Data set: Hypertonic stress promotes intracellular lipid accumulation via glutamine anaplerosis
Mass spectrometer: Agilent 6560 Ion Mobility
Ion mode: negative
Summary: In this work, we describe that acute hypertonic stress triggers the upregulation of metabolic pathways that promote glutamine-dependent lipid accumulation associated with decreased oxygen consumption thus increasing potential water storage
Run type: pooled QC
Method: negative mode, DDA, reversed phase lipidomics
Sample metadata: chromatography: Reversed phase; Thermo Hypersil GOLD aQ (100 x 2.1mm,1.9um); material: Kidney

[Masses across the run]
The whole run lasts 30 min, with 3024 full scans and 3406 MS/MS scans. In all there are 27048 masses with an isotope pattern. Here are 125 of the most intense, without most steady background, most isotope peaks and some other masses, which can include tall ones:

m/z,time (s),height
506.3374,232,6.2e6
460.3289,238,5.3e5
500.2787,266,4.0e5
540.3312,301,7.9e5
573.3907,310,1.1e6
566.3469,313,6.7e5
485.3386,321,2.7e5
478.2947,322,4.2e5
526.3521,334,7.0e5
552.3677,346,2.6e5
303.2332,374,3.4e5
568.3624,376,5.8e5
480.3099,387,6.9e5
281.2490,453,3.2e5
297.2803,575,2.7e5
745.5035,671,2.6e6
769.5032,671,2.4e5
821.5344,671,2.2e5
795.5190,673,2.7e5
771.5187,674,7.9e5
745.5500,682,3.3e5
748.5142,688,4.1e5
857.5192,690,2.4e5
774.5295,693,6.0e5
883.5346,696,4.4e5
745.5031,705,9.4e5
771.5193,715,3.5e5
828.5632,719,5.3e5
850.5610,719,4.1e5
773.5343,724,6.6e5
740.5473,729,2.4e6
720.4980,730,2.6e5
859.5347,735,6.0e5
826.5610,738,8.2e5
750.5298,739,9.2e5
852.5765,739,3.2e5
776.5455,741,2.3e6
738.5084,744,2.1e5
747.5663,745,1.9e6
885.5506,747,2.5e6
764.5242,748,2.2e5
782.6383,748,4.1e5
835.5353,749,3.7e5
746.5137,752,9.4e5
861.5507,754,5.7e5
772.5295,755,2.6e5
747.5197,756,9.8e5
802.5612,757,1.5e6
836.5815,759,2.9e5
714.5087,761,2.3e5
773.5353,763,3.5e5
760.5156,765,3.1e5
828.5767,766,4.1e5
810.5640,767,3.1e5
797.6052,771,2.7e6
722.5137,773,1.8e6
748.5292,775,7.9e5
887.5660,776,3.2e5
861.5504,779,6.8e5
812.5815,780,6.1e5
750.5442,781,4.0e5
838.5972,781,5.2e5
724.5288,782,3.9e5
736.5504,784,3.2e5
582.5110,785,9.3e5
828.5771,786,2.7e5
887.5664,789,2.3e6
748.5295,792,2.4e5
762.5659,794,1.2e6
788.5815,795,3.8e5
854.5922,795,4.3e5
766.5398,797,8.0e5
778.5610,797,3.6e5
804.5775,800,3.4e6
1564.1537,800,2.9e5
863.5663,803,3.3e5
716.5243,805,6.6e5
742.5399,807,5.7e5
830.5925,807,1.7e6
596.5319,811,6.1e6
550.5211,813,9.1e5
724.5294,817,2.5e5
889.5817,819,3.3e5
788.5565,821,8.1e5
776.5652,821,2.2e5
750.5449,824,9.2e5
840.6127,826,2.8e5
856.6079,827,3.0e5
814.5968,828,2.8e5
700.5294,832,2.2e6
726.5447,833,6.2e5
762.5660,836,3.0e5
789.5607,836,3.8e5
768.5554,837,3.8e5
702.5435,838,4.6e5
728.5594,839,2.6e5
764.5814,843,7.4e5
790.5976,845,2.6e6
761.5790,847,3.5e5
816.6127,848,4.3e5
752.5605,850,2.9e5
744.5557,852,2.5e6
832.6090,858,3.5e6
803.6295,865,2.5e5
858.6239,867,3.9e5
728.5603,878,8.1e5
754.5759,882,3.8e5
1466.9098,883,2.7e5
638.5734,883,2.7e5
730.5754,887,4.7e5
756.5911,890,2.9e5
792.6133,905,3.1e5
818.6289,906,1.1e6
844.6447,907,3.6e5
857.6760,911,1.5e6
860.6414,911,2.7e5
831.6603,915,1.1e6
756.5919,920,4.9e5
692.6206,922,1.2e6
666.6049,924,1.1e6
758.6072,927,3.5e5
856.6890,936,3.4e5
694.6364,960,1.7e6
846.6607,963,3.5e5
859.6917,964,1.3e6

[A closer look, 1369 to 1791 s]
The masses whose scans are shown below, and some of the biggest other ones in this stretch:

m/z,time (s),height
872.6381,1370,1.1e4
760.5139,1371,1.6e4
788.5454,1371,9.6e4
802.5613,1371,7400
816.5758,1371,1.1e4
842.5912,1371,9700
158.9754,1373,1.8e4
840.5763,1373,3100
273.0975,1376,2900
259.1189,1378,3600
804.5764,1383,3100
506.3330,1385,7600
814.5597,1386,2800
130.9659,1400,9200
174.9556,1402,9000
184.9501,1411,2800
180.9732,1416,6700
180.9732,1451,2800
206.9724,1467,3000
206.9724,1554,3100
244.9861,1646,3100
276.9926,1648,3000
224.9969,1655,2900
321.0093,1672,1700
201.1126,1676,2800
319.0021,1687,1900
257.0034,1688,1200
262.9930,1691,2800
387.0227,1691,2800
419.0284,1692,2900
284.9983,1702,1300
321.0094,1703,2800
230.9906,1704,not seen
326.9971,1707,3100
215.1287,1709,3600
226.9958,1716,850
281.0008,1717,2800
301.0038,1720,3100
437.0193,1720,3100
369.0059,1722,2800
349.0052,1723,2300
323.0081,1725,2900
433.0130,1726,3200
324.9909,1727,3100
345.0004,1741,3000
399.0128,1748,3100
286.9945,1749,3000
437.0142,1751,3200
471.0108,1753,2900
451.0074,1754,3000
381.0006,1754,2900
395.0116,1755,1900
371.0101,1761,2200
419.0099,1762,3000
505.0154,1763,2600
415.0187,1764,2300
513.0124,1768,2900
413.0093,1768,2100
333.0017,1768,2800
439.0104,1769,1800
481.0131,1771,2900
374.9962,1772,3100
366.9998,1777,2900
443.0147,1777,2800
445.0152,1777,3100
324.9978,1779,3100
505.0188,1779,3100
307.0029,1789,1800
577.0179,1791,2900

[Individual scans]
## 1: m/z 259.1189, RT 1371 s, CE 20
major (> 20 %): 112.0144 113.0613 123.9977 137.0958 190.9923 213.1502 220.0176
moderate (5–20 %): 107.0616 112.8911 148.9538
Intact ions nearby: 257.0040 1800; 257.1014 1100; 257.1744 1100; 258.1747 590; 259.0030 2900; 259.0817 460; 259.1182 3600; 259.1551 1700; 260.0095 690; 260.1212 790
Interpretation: Tentative composition C12H19O6-. Some main peaks are unassigned, so the spectrum may be mixed. The spectrum may be mixed.

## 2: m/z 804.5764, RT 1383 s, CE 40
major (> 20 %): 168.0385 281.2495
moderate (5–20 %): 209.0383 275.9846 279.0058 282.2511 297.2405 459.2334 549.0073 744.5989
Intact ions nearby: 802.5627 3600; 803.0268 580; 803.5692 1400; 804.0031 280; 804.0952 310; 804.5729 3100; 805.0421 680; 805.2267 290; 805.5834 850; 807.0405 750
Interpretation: The ion is C43H83NO10P-.

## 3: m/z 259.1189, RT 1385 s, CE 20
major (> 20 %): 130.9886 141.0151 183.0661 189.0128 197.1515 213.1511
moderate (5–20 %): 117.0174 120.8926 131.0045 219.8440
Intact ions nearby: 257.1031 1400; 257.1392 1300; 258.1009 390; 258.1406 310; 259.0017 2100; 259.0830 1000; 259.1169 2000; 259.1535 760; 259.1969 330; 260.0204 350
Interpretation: Tentative composition C12H19O6-. Some main peaks are unassigned, so the spectrum may be mixed. The spectrum may be mixed.

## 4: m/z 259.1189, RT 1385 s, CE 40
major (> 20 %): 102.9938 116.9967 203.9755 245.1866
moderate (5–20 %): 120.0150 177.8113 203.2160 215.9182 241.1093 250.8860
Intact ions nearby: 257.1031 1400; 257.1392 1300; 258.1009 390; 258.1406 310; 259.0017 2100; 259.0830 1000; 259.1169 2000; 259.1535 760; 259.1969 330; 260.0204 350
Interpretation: Tentative composition C12H19O6-. Some main peaks are unassigned, so the spectrum may be mixed. The spectrum may be mixed.

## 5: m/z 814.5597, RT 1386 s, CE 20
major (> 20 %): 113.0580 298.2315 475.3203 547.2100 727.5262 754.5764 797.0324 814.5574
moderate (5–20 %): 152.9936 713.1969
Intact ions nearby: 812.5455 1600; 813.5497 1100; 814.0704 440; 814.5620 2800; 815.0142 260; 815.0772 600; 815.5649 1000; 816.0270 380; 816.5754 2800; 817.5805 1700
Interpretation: A weak lead: PS 38:2, C44H82NO10P, [M-H]-.

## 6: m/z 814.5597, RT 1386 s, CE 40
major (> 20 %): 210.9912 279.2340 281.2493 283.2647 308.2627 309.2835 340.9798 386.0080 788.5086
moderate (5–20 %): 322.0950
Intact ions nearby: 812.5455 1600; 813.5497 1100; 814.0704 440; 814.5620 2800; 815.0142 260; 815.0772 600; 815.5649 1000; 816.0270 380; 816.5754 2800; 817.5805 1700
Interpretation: Tentative composition C44H81NO10P-.

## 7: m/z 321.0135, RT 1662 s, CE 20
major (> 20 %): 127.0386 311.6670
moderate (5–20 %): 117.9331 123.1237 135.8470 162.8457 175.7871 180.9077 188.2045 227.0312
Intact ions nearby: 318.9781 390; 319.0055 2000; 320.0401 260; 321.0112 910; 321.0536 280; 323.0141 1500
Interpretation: Precursor loses C8H13NO5 to 117.9331. No confident formula. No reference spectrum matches.

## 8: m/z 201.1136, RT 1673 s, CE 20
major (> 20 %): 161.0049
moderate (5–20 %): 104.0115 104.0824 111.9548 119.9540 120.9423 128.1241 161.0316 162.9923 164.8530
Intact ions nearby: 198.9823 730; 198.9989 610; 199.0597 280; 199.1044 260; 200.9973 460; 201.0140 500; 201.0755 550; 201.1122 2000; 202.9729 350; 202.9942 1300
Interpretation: Tentative composition C10H17O4-. A better scan would help confirm this. Some main peaks are unassigned, so the spectrum may be mixed.

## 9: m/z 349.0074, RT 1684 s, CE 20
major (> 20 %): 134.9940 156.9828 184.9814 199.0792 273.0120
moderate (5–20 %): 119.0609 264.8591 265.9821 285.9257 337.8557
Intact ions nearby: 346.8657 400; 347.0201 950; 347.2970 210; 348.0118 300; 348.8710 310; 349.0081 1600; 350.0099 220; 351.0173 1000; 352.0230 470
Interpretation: No confident formula. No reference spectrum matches.

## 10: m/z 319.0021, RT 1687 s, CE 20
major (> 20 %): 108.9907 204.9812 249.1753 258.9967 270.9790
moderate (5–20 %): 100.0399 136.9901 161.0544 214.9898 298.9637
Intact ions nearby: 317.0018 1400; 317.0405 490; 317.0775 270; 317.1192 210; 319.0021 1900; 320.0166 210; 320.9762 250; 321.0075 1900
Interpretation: No confident formula. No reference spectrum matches.

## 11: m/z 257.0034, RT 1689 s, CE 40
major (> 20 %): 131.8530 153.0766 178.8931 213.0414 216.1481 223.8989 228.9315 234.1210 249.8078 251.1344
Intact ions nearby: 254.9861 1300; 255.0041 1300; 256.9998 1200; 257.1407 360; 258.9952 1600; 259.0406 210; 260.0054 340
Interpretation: No confident formula. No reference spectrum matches.

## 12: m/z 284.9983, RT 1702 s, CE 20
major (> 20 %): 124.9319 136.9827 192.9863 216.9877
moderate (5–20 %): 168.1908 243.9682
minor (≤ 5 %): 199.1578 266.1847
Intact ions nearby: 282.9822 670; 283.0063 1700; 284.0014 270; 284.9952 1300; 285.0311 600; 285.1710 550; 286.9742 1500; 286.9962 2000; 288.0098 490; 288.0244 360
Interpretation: Tentative formulas, best first: C10H6FN2O5S- 0.22. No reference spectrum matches.

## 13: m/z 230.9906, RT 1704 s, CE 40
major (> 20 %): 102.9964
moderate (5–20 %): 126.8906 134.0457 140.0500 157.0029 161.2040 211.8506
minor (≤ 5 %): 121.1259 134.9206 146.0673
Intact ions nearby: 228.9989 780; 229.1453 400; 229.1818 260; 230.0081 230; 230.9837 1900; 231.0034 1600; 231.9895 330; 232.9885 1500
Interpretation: Tentative formulas, best first: C7H7N2O3S2- 0.17. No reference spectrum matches.

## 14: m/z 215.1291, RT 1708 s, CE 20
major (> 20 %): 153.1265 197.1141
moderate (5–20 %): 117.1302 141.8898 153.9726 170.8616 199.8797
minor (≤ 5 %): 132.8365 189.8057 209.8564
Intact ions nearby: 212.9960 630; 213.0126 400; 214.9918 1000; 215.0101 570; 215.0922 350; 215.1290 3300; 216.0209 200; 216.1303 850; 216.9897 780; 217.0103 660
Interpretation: Tentatively Undecanedioic acid, O=C(O)CCCCCCCCCC(=O)O (C11H20O4, [M-H]-). Some main peaks are unassigned, so the spectrum may be mixed.

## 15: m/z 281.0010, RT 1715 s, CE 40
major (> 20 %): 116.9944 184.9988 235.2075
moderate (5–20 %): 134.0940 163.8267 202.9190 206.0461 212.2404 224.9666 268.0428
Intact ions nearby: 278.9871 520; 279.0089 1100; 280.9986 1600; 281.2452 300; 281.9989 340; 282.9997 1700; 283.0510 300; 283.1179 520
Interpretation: No confident formula. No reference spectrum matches.

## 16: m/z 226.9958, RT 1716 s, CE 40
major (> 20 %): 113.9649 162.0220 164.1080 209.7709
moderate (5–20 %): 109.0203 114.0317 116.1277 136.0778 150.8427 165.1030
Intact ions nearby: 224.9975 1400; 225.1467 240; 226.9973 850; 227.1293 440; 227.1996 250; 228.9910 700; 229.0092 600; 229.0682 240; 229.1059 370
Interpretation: No confident formula. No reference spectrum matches.

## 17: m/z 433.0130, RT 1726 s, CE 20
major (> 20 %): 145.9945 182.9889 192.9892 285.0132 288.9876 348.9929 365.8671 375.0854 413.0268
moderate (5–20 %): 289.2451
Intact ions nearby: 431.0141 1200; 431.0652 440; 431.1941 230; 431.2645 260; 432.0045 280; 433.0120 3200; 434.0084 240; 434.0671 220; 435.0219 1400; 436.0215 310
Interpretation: Tentative formulas, best first: C13H13N4O9S2- 0.10. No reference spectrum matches.

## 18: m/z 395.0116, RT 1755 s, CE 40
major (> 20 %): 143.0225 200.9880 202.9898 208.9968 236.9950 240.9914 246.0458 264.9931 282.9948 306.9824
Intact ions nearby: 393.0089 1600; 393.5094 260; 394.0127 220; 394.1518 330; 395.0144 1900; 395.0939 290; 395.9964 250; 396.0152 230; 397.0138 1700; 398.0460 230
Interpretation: Tentative formulas, best first: C16H12ClN2O6S- 0.25. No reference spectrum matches.

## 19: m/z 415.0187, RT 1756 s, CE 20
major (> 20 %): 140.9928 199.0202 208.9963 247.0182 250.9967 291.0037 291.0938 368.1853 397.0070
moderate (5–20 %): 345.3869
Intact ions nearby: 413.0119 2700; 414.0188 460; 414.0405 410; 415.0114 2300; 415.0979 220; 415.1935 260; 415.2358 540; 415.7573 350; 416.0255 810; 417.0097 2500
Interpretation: Tentative composition C20H16BrO5-.

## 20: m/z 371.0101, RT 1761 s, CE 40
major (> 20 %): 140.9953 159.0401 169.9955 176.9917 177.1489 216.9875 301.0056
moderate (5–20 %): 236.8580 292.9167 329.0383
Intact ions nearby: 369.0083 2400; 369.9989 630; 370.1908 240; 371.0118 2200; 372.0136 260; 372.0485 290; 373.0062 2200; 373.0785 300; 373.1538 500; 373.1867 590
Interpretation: Tentative formulas, best first: C14H12ClN2O6S- 0.17. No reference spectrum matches.

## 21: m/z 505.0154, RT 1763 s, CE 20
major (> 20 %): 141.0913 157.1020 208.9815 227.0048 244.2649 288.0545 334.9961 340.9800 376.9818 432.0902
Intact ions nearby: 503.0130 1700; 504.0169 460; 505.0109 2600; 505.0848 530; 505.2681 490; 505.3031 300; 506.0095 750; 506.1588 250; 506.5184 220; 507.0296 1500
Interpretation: No confident formula. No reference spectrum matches.

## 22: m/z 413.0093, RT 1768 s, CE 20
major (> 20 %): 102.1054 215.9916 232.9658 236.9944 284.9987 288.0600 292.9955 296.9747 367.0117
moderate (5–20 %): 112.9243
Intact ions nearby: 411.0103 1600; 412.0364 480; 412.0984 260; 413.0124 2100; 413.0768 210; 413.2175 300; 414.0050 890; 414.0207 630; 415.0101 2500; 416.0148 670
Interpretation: Tentative formulas, best first: C10H15N4O8P2S- 0.21. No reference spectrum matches.

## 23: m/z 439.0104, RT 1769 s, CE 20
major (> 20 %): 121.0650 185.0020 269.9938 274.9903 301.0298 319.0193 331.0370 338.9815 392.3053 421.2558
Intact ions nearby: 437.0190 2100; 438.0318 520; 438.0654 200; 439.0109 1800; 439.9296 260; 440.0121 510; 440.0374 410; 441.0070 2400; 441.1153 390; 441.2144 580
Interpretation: No confident formula. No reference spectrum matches.

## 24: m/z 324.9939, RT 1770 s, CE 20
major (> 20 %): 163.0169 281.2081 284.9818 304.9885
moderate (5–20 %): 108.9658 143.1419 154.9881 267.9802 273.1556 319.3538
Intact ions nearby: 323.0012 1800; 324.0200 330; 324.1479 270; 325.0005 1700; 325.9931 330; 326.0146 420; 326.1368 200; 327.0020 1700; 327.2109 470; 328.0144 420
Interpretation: C12H3F6O4-; most likely C12H4F6O4 as [M-H]-. No structure assigned. Some main peaks are unassigned, so the spectrum may be mixed.

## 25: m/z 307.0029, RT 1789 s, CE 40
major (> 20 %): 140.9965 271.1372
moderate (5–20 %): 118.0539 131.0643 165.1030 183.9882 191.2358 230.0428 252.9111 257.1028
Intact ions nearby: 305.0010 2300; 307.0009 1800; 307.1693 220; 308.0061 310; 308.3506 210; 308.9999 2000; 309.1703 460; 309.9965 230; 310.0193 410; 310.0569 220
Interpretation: Tentative composition C12H7N2O6S-.

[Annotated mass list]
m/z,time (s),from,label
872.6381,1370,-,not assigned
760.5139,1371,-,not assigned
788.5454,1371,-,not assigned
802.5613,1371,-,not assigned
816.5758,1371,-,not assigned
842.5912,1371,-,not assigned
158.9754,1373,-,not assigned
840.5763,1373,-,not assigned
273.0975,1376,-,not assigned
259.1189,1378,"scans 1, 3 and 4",tentatively C12H19O6- (the spectrum may be mixed)
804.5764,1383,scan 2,probably C43H83NO10P-
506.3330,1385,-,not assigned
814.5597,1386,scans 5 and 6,"tentatively PS 38:2, C44H82NO10P [M-H]-"
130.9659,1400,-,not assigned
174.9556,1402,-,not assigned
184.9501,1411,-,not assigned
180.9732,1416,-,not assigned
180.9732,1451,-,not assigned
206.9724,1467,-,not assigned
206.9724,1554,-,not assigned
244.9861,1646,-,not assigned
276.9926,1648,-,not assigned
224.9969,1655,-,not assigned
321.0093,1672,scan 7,not assigned
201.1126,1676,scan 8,tentatively C10H17O4- (the spectrum may be mixed)
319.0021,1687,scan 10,not assigned
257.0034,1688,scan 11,not assigned
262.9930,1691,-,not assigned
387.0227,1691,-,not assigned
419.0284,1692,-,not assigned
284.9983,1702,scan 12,not assigned
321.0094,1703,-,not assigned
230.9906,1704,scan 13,not assigned
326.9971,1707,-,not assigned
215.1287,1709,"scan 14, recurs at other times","tentatively Undecanedioic acid, C11H20O4 [M-H]- (the spectrum may be mixed) (perhaps background, or a peak's tail)"
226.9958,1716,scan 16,not assigned
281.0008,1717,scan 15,not assigned
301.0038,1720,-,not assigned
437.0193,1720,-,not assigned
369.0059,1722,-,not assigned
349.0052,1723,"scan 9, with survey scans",probably an isotope peak of 347.0112
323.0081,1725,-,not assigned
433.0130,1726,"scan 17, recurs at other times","not assigned (perhaps background, or a peak's tail)"
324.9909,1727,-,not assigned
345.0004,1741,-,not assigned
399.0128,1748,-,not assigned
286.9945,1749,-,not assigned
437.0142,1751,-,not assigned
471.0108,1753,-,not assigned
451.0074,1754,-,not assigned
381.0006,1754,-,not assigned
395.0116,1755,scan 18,not assigned
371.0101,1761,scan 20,not assigned
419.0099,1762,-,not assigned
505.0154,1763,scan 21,not assigned
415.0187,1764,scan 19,tentatively C20H16BrO5-
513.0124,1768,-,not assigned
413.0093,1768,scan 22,not assigned
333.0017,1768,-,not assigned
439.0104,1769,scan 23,not assigned
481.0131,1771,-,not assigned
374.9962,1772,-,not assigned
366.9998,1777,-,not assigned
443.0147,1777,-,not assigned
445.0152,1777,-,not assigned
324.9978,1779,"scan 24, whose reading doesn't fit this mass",not assigned
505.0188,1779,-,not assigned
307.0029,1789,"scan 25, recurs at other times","tentatively C12H7N2O6S- (perhaps background, or a peak's tail)"
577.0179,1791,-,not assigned